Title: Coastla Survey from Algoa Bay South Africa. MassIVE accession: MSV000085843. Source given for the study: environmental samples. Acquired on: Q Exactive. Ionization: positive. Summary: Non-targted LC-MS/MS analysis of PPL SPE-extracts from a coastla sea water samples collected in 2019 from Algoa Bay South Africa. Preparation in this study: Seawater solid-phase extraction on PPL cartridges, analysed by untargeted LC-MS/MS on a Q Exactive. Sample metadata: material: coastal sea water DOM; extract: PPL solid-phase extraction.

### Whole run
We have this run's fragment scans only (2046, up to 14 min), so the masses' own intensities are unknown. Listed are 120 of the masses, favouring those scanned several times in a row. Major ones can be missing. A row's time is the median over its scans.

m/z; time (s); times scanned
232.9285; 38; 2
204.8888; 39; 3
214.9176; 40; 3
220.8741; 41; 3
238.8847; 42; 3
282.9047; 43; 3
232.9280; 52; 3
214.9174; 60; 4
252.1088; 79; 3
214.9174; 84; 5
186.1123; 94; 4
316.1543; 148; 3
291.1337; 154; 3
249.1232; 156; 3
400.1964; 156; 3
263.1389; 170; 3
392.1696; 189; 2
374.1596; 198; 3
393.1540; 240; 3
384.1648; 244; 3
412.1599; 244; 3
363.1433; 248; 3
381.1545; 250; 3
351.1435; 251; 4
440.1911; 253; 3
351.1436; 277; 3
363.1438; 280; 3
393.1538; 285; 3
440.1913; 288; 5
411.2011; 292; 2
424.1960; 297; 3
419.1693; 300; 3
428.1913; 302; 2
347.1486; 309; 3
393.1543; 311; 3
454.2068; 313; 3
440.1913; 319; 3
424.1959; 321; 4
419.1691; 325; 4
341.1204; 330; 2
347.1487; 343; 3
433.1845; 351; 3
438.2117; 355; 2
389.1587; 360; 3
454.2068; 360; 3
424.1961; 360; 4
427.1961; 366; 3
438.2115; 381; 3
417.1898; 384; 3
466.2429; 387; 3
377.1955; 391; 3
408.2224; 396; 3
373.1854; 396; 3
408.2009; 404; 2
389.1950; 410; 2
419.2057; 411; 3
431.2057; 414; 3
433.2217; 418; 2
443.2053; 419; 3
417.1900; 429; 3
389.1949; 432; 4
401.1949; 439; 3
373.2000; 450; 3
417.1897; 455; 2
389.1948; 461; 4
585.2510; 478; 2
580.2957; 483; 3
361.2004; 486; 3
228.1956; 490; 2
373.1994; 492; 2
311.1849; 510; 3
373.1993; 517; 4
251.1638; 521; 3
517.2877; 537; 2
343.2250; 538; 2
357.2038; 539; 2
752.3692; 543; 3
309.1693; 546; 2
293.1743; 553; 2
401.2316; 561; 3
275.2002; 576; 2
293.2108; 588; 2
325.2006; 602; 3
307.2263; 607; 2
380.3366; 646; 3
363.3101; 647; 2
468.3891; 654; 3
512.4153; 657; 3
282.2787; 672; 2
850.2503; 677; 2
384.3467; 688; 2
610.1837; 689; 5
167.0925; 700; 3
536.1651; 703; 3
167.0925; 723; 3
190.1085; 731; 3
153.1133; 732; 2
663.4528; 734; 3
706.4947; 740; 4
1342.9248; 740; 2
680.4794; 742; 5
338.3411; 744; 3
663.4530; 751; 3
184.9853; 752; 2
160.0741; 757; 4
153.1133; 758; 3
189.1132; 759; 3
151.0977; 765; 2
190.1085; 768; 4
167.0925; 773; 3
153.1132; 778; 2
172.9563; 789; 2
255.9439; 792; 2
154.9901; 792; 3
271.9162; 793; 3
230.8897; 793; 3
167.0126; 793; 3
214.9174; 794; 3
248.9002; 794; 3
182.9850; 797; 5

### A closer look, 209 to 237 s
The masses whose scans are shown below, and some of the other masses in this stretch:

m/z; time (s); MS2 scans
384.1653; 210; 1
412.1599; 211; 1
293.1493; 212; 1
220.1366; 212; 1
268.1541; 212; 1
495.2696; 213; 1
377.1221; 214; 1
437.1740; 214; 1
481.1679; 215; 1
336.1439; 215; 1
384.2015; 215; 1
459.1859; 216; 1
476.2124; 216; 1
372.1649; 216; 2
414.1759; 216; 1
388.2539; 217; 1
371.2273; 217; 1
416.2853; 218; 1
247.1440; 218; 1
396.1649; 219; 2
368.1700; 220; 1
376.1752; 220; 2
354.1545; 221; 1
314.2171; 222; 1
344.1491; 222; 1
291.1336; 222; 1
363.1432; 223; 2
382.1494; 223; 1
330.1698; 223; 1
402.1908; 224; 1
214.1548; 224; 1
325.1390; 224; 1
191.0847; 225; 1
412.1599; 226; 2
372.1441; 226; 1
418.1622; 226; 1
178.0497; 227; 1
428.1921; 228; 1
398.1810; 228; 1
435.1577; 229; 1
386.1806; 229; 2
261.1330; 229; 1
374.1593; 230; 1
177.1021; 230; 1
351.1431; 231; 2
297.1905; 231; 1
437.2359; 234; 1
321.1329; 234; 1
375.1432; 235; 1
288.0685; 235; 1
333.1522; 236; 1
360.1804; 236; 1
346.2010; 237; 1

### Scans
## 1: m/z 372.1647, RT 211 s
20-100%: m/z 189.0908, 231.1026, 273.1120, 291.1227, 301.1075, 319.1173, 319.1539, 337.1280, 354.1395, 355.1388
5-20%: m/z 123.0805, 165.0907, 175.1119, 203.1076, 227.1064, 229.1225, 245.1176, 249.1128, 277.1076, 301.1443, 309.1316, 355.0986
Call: Ion C17H26NO8+, likely [M+NH4]+ of C17H22O8; structure open.
Peak formulas, by exact mass: 355.1388 C17H23O8+ (NH3 lost) | 337.1280 C17H21O7+ (H2O + NH3 lost) | 319.1173 C17H19O6+ (2 H2O + NH3 lost) | 301.1075 C17H17O5+ | 291.1227 C16H19O5+ | 277.1076 C15H17O5+ | 273.1120 C16H17O4+ | 249.1128 C14H17O4+ | 245.1176 C15H17O3+ | 231.1026 C14H15O3+ | 229.1225 C15H17O2+ | 227.1064 C15H15O2+ | 203.1076 C13H15O2+ | 189.0908 C12H13O2+ | 175.1119 C12H15O+ | 165.0907 C10H13O2+ | 123.0805 C8H11O+

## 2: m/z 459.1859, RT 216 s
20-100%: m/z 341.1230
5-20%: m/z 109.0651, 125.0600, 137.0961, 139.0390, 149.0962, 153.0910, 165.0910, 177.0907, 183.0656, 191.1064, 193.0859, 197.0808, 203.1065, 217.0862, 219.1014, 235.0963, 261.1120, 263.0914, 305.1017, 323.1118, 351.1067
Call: Tentative composition C21H31O11+.
Peak formulas, by exact mass: 341.1230 C16H21O8+ | 263.0914 C14H15O5+ | 261.1120 C15H17O4+ | 235.0963 C13H15O4+ | 219.1014 C13H15O3+ | 217.0862 C13H13O3+ | 203.1065 C13H15O2+ | 197.0808 C10H13O4+ | 193.0859 C11H13O3+ | 191.1064 C12H15O2+ | 183.0656 C9H11O4+ | 177.0907 C11H13O2+ | 165.0910 C10H13O2+ | 153.0910 C9H13O2+ | 149.0962 C10H13O+ | 139.0390 C7H7O3+ | 137.0961 C9H13O+ | 125.0600 C7H9O2+ | 109.0651 C7H9O+

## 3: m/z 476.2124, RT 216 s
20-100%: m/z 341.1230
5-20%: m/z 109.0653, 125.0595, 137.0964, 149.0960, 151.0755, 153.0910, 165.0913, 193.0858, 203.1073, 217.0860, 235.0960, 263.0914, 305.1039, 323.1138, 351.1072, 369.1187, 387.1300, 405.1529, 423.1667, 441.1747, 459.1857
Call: Tentative composition C21H34NO11+.
Peak formulas, by exact mass: 459.1857 C21H31O11+ (NH3 lost) | 423.1667 C21H27O9+ (2 H2O + NH3 lost) | 387.1300 C17H23O10+ (C4H11NO lost) | 341.1230 C16H21O8+ | 235.0960 C13H15O4+ | 217.0860 C13H13O3+ | 203.1073 C13H15O2+ | 193.0858 C11H13O3+ | 165.0913 C10H13O2+ | 153.0910 C9H13O2+ | 151.0755 C9H11O2+ | 149.0960 C10H13O+ | 137.0964 C9H13O+ | 125.0595 C7H9O2+ | 109.0653 C7H9O+

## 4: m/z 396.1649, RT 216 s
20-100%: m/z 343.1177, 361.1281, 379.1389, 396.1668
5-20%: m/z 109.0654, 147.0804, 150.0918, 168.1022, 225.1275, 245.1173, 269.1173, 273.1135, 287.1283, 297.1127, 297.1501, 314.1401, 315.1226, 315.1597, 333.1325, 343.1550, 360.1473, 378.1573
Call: The ion is C19H26NO8+.
Peak formulas, by exact mass: 396.1668 C19H26NO8+ precursor | 379.1389 C19H23O8+ (NH3 lost) | 361.1281 C19H21O7+ (H2O + NH3 lost) | 343.1177 C19H19O6+ (2 H2O + NH3 lost) | 315.1226 C18H19O5+ | 314.1401 C18H20NO4+ | 297.1127 C18H17O4+ | 287.1283 C17H19O4+ | 273.1135 C16H17O4+ | 269.1173 C17H17O3+ | 245.1173 C15H17O3+ | 225.1275 C16H17O+ | 168.1022 C9H14NO2+ | 150.0918 C9H12NO+ | 147.0804 C10H11O+ | 109.0654 C7H9O+

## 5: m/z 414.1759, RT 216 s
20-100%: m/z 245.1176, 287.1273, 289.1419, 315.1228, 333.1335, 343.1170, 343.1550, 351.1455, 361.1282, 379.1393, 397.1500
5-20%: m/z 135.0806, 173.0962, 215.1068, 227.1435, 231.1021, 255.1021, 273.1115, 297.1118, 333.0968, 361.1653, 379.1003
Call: Ion C19H28NO9+, likely [M+NH4]+ of C19H24O9; structure open.
Peak formulas, by exact mass: 397.1500 C19H25O9+ (NH3 lost) | 379.1393 C19H23O8+ (H2O + NH3 lost) | 361.1282 C19H21O7+ (2 H2O + NH3 lost) | 351.1455 C18H23O7+ (CH5NO2 lost) | 333.1335 C18H21O6+ | 333.0968 C17H17O7+ | 315.1228 C18H19O5+ | 297.1118 C18H17O4+ | 255.1021 C16H15O3+ | 245.1176 C15H17O3+ | 231.1021 C14H15O3+ | 227.1435 C16H19O+ | 215.1068 C14H15O2+ | 173.0962 C12H13O+

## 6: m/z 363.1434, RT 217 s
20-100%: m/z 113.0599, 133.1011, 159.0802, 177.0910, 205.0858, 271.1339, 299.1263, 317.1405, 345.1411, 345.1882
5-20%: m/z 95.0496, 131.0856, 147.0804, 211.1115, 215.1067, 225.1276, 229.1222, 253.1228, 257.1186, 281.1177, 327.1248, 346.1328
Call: Ion C19H23O7+, likely [M+H]+ of C19H22O7; structure open.
Peak formulas, by exact mass: 281.1177 C18H17O3+ | 271.1339 C17H19O3+ (C2H4O4 lost) | 257.1186 C16H17O3+ | 253.1228 C17H17O2+ | 229.1222 C15H17O2+ | 225.1276 C16H17O+ | 215.1067 C14H15O2+ | 211.1115 C15H15O+ | 205.0858 C12H13O3+ | 177.0910 C11H13O2+ | 159.0802 C11H11O+ | 147.0804 C10H11O+ | 133.1011 C10H13+ | 131.0856 C10H11+ | 113.0599 C6H9O2+ | 95.0496 C6H7O+

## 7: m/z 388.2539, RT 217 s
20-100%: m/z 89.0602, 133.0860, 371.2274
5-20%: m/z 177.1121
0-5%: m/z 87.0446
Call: Octaethylene glycol, OCCOCCOCCOCCOCCOCCOCCOCCO; C16H34O9, [M+NH4]+. No standard was run. Likely class: Organooxygen compounds.
Peak formulas, by exact mass: 371.2274 C16H35O9+ (NH3 lost) | 177.1121 C8H17O4+ from *CCOCCOCCOCCO | 133.0860 C6H13O3+ from *CCOCCOCCO | 89.0602 C4H9O2+ from *CCOCCO | 87.0446 C4H7O2+
Structure candidates for C16H34O9 [M+NH4]+, most likely first: 91% Octaethylene glycol, OCCOCCOCCOCCOCCOCCOCCOCCO | 9% not listed

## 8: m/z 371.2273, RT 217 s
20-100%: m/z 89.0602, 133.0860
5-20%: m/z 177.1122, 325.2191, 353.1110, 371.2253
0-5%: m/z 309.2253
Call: Elutes with scan 7, and together they fit one molecule, C16H34O9, as [M+NH4]+ there and [M+H]+ here. [M+H]+ of C16H34O9; best candidate, uncertain: Octaethylene glycol, OCCOCCOCCOCCOCCOCCOCCOCCO.
Peak formulas, by exact mass: 371.2253 C16H35O9+ precursor | 177.1122 C8H17O4+ | 133.0860 C6H13O3+ | 89.0602 C4H9O2+
Structure candidates for C16H34O9 [M+H]+, most likely first: 62% Octaethylene glycol, OCCOCCOCCOCCOCCOCCOCCOCCO | 38% not listed

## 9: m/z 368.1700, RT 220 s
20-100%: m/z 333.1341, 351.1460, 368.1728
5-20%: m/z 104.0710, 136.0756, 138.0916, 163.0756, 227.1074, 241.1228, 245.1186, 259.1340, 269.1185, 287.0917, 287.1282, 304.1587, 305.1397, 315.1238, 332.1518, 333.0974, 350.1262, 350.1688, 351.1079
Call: The ion is C18H26NO7+.
Peak formulas, by exact mass: 368.1728 C18H26NO7+ precursor | 333.1341 C18H21O6+ (H2O + NH3 lost) | 315.1238 C18H19O5+ (2 H2O + NH3 lost) | 305.1397 C17H21O5+ (CH5NO2 lost) | 287.1282 C17H19O4+ | 287.0917 C16H15O5+ | 269.1185 C17H17O3+ | 259.1340 C16H19O3+ | 245.1186 C15H17O3+ | 241.1228 C16H17O2+ | 227.1074 C15H15O2+ | 163.0756 C10H11O2+

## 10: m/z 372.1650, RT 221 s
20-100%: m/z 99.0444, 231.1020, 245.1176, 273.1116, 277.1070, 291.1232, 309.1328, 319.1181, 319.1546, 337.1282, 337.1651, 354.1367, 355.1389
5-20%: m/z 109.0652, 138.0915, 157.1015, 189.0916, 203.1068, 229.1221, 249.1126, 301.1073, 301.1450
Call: Ion C17H26NO8+, likely [M+NH4]+ of C17H22O8; structure open.
Peak formulas, by exact mass: 355.1389 C17H23O8+ (NH3 lost) | 337.1282 C17H21O7+ (H2O + NH3 lost) | 319.1181 C17H19O6+ (2 H2O + NH3 lost) | 301.1073 C17H17O5+ | 291.1232 C16H19O5+ | 277.1070 C15H17O5+ | 249.1126 C14H17O4+ | 245.1176 C15H17O3+ | 231.1020 C14H15O3+ | 229.1221 C15H17O2+ | 203.1068 C13H15O2+ | 189.0916 C12H13O2+ | 157.1015 C12H13+ | 109.0652 C7H9O+ | 99.0444 C5H7O2+

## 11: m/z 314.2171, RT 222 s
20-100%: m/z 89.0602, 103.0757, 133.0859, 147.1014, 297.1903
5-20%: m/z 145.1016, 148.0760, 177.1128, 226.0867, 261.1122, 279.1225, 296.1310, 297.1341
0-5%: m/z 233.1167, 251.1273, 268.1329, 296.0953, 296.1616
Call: Ion C13H32NO7+, likely [M+NH4]+ of C13H28O7; structure open.
Peak formulas, by exact mass: 147.1014 C7H15O3+ | 145.1016 C11H13+ | 133.0859 C6H13O3+ | 103.0757 C5H11O2+ | 89.0602 C4H9O2+
Structure candidates for C13H28O7 [M+NH4]+, most likely first: 46% hexaethylene glycol monomethyl ether, COCCOCCOCCOCCOCCOCCO | 54% not listed

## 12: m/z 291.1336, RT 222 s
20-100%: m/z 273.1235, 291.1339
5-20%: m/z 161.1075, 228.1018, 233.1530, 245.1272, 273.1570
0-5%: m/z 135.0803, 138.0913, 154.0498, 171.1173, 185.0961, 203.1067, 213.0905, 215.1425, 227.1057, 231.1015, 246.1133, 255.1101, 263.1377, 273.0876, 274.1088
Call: The ion is C15H19N2O4+.
Peak formulas, by exact mass: 291.1339 C15H19N2O4+ precursor | 274.1088 C15H16NO4+ (NH3 lost) | 273.1235 C15H17N2O3+ (H2O lost) | 246.1133 C14H16NO3+ (CH3NO lost) | 231.1015 C14H15O3+ (CH4N2O lost) | 228.1018 C14H14NO2+ (CH5NO2 lost) | 213.0905 C14H13O2+ (CH6N2O2 lost) | 203.1067 C13H15O2+ (C2H4N2O2 lost) | 185.0961 C13H13O+ | 171.1173 C13H15+ | 161.1075 C10H13N2+ | 154.0498 C7H8NO3+ | 138.0913 C8H12NO+

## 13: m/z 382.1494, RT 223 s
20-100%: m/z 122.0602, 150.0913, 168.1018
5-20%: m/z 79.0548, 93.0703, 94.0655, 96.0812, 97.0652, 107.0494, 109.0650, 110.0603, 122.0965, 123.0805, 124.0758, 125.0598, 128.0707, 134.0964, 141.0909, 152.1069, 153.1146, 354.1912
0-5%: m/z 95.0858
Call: Tentative composition C18H24NO8+.
Peak formulas, by exact mass: 168.1018 C9H14NO2+ | 152.1069 C9H14NO+ | 150.0913 C9H12NO+ | 141.0909 C8H13O2+ | 134.0964 C9H12N+ | 128.0707 C6H10NO2+ | 125.0598 C7H9O2+ | 124.0758 C7H10NO+ | 123.0805 C8H11O+ | 122.0965 C8H12N+ | 122.0602 C7H8NO+ | 110.0603 C6H8NO+ | 109.0650 C7H9O+ | 107.0494 C7H7O+ | 97.0652 C6H9O+ | 96.0812 C6H10N+ | 95.0858 C7H11+ | 94.0655 C6H8N+ | 93.0703 C7H9+ | 79.0548 C6H7+

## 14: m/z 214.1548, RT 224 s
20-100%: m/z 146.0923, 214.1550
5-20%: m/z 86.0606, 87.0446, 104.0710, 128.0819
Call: Ion C10H20N3O2+, likely [M+H]+ of C10H19N3O2; structure open.
Peak formulas, by exact mass: 214.1550 C10H20N3O2+ precursor | 146.0923 C5H12N3O2+ (C5H8 lost) | 128.0819 C5H10N3O+ (C5H10O lost) | 104.0710 C4H10NO2+ | 87.0446 C4H7O2+ | 86.0606 C4H8NO+
Structure candidates for C10H19N3O2 [M+H]+, most likely first: 21% CC(C)=CCNC(N)=NCCCC(=O)O | 10% N-(3-carboxypropyl)-N-(3-methyl-2-butenyl) guanidine, CC(C)=CCN(CCCC(=O)O)C(=N)N | 6% CC(C)=CCOC(=O)CCCN=C(N)N (in silico) | 63% not listed

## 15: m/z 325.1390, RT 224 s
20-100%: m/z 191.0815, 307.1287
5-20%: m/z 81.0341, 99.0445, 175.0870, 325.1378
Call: The ion is C15H21N2O6+. Likely class: Diazanaphthalenes.
Peak formulas, by exact mass: 325.1378 C15H21N2O6+ precursor | 307.1287 C15H19N2O5+ (H2O lost) | 191.0815 C10H11N2O2+ | 175.0870 C10H11N2O+ | 99.0445 C5H7O2+ | 81.0341 C5H5O+

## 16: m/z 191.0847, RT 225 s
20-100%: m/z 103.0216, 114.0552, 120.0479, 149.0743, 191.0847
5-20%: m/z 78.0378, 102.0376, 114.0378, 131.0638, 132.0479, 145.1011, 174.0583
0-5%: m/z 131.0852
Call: The ion is C7H15N2O2S+. Likely class: Carboxylic acids and derivatives.
Peak formulas, by exact mass: 191.0847 C7H15N2O2S+ precursor | 174.0583 C7H12NO2S+ (NH3 lost) | 149.0743 C5H13N2OS+ (C2H2O lost) | 132.0479 C5H10NOS+ (C2H5NO lost) | 131.0638 C5H11N2S+ (C2H4O2 lost) | 120.0479 C4H10NOS+ (C3H5NO lost) | 114.0552 C5H8NO2+ (C2H7NS lost) | 114.0378 C5H8NS+ (C2H7NO2 lost) | 103.0216 C4H7OS+ (C3H8N2O lost) | 102.0376 C4H8NS+ (C3H7NO2 lost) | 78.0378 C2H8NS+

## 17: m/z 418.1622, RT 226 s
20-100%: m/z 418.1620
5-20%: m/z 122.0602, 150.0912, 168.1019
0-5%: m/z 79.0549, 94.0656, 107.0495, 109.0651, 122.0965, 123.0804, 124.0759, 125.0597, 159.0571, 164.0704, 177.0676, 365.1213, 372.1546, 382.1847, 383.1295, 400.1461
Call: Ion C19H29ClNO7+, likely [M+H]+ of C19H28ClNO7; structure open.
Peak formulas, by exact mass: 418.1620 C19H29ClNO7+ precursor | 177.0676 C8H14ClO2+ | 168.1019 C9H14NO2+ | 164.0704 C9H10NO2+ | 159.0571 C8H12ClO+ | 150.0912 C9H12NO+ | 125.0597 C7H9O2+ | 124.0759 C7H10NO+ | 123.0804 C8H11O+ | 122.0965 C8H12N+ | 122.0602 C7H8NO+ | 109.0651 C7H9O+ | 107.0495 C7H7O+ | 94.0656 C6H8N+ | 79.0549 C6H7+

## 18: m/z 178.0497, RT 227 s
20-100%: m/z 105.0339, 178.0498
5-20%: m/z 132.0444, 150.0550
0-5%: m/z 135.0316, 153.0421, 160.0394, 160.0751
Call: The ion is C9H8NO3+.
Peak formulas, by exact mass: 178.0498 C9H8NO3+ precursor | 160.0394 C9H6NO2+ (H2O lost) | 150.0550 C8H8NO2+ (CO lost) | 132.0444 C8H6NO+ (CH2O2 lost) | 105.0339 C7H5O+ (C2H3NO2 lost)

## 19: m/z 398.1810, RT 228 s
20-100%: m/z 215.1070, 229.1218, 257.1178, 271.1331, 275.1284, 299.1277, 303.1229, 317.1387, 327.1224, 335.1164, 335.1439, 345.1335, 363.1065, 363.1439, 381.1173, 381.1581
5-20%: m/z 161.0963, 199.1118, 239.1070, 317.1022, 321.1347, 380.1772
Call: Ion C19H28NO8+, likely [M+NH4]+ of C19H24O8; structure open.
Peak formulas, by exact mass: 363.1439 C19H23O7+ (H2O + NH3 lost) | 345.1335 C19H21O6+ (2 H2O + NH3 lost) | 327.1224 C19H19O5+ | 321.1347 C17H21O6+ (C2H7NO2 lost) | 317.1387 C18H21O5+ | 317.1022 C17H17O6+ | 303.1229 C17H19O5+ | 299.1277 C18H19O4+ | 275.1284 C16H19O4+ | 271.1331 C17H19O3+ | 257.1178 C16H17O3+ | 239.1070 C16H15O2+ | 229.1218 C15H17O2+ | 215.1070 C14H15O2+ | 199.1118 C14H15O+ | 161.0963 C11H13O+

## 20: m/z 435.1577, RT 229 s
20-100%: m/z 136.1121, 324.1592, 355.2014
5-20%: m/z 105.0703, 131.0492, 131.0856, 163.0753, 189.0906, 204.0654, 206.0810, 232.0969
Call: Losses from the precursor: SO3 to 355.2014. Candidate ion formulas, none certain: C21H27N2O6S+, score 0.71. The first would be C21H26N2O6S as [M+H]+. Assuming C21H27N2O6S+: fragment formulas: 355.2014 C21H27N2O3+, 324.1592 C20H22NO3+, 232.0969 C13H14NO3+, 206.0810 C11H12NO3+, 204.0654 C11H10NO3+, 189.0906 C12H13O2+, 163.0753 C10H11O2+, 136.1121 C9H14N+, 131.0856 C10H11+, 131.0492 C9H7O+, 105.0703 C8H9+. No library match.

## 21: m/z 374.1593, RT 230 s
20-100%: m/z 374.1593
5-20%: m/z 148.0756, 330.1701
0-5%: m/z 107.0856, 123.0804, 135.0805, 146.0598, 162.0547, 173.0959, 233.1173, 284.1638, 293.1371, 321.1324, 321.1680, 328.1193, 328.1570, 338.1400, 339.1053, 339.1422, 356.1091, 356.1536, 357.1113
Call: Ion C20H24NO6+, likely [M+H]+ of C20H23NO6; structure open.
Peak formulas, by exact mass: 374.1593 C20H24NO6+ precursor | 338.1400 C20H20NO4+ (2 H2O lost) | 330.1701 C19H24NO4+ (CO2 lost) | 328.1193 C18H18NO5+ (C2H6O lost) | 233.1173 C14H17O3+ | 173.0959 C12H13O+ | 162.0547 C9H8NO2+ | 148.0756 C9H10NO+ | 146.0598 C9H8NO+ | 123.0804 C8H11O+ | 107.0856 C8H11+

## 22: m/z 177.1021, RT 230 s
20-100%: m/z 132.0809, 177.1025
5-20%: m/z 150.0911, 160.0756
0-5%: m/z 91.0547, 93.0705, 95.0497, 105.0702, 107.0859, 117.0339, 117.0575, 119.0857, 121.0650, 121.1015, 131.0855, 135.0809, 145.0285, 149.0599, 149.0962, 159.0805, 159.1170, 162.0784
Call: Ion C10H13N2O+, likely [M+H]+ of C10H12N2O; structure open.
Peak formulas, by exact mass: 177.1025 C10H13N2O+ precursor | 160.0756 C10H10NO+ (NH3 lost) | 150.0911 C9H12NO+ (HCN lost) | 132.0809 C9H10N+ (CH3NO lost) | 121.1015 C9H13+ (CN2O lost) | 121.0650 C8H9O+ (C2H4N2 lost) | 119.0857 C9H11+ (CH2N2O lost) | 117.0575 C8H7N+• | 117.0339 C8H5O+ (C2H8N2 lost) | 107.0859 C8H11+ (C2H2N2O lost) | 105.0702 C8H9+ (C2H4N2O lost) | 95.0497 C6H7O+ (C4H6N2 lost) | 93.0705 C7H9+ (C3H4N2O lost) | 91.0547 C7H7+ (C3H6N2O lost)

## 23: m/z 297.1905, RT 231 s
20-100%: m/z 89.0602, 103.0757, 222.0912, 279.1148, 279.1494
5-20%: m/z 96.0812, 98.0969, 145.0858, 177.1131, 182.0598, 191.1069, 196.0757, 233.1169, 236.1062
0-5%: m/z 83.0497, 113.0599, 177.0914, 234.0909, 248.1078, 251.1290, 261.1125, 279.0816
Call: The ion is C13H29O7+. A better scan would help confirm this. Some main peaks are unassigned, so the spectrum may be mixed.

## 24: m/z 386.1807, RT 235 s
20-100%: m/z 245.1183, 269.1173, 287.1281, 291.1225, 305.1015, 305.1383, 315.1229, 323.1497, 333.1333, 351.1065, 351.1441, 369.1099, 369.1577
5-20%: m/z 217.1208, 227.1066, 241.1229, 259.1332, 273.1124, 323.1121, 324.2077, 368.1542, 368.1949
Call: Ion C18H28NO8+, likely [M+NH4]+ of C18H24O8; structure open.
Peak formulas, by exact mass: 351.1441 C18H23O7+ (H2O + NH3 lost) | 333.1333 C18H21O6+ (2 H2O + NH3 lost) | 323.1497 C17H23O6+ (CH5NO2 lost) | 315.1229 C18H19O5+ | 305.1383 C17H21O5+ | 291.1225 C16H19O5+ | 287.1281 C17H19O4+ | 273.1124 C16H17O4+ | 269.1173 C17H17O3+ | 259.1332 C16H19O3+ | 245.1183 C15H17O3+ | 241.1229 C16H17O2+ | 227.1066 C15H15O2+

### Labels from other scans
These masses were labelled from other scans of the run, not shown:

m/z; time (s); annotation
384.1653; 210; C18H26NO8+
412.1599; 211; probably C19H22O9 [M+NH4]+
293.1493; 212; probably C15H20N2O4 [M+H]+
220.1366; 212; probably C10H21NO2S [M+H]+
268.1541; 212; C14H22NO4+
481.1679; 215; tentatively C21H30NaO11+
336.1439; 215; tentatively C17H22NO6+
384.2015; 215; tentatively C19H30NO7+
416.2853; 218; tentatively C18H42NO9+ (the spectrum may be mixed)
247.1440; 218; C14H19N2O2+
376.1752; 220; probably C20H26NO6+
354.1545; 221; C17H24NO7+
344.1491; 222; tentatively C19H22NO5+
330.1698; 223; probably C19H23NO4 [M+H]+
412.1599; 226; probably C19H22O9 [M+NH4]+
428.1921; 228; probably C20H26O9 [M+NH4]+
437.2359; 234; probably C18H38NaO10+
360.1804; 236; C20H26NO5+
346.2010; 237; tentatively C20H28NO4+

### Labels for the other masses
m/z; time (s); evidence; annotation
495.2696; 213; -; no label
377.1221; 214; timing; probably [M+H-H2O]+ of the molecule that gives 412.1599 (C19H22O9)
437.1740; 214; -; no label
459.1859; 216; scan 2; tentatively C21H31O11+
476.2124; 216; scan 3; tentatively C21H34NO11+
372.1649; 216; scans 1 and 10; probably C17H22O8 [M+NH4]+
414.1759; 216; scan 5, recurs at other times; probably C19H24O9 [M+NH4]+ (perhaps background, or a peak's tail)
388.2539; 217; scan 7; Octaethylene glycol, C16H34O9 [M+NH4]+, usually a lab contaminant
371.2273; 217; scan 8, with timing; probably [M+H]+ of the molecule that gives 388.2539 (Octaethylene glycol), usually a lab contaminant
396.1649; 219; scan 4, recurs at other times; C19H26NO8+ (perhaps background, or a peak's tail)
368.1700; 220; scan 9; C18H26NO7+
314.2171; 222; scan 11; probably C13H28O7 [M+NH4]+, in a PEG-type series, so probably a contaminant
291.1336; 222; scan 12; C15H19N2O4+
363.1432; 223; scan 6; probably C19H22O7 [M+H]+
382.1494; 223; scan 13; tentatively C18H24NO8+
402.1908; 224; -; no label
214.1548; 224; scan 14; probably C10H19N3O2 [M+H]+
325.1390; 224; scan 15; C15H21N2O6+
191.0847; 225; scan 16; C7H15N2O2S+
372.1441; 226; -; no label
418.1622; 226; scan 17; probably C19H28ClNO7 [M+H]+
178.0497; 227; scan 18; C9H8NO3+
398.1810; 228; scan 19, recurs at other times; probably C19H24O8 [M+NH4]+ (perhaps background, or a peak's tail)
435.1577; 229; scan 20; no label
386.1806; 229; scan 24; probably C18H24O8 [M+NH4]+
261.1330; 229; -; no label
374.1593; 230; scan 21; probably C20H23NO6 [M+H]+
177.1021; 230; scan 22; probably C10H12N2O [M+H]+
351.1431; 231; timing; probably [M+H-H2O]+ of the molecule that gives 386.1806 (C18H24O8)
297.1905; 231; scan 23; probably C13H29O7+ (the spectrum may be mixed)
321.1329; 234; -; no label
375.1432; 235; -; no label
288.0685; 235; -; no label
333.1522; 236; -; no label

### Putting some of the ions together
- At 211 s, 2 masses probably come from one molecule, C19H22O9: 412.1599 [M+NH4]+ and 377.1221 [M+H-H2O]+.
- At 217 s, 2 masses probably come from one molecule, Octaethylene glycol (C16H34O9), usually a lab contaminant: 388.2539 [M+NH4]+ and 371.2273 [M+H]+.
- At 229 s, 2 masses probably come from one molecule, C18H24O8: 386.1806 [M+NH4]+ and 351.1431 [M+H-H2O]+.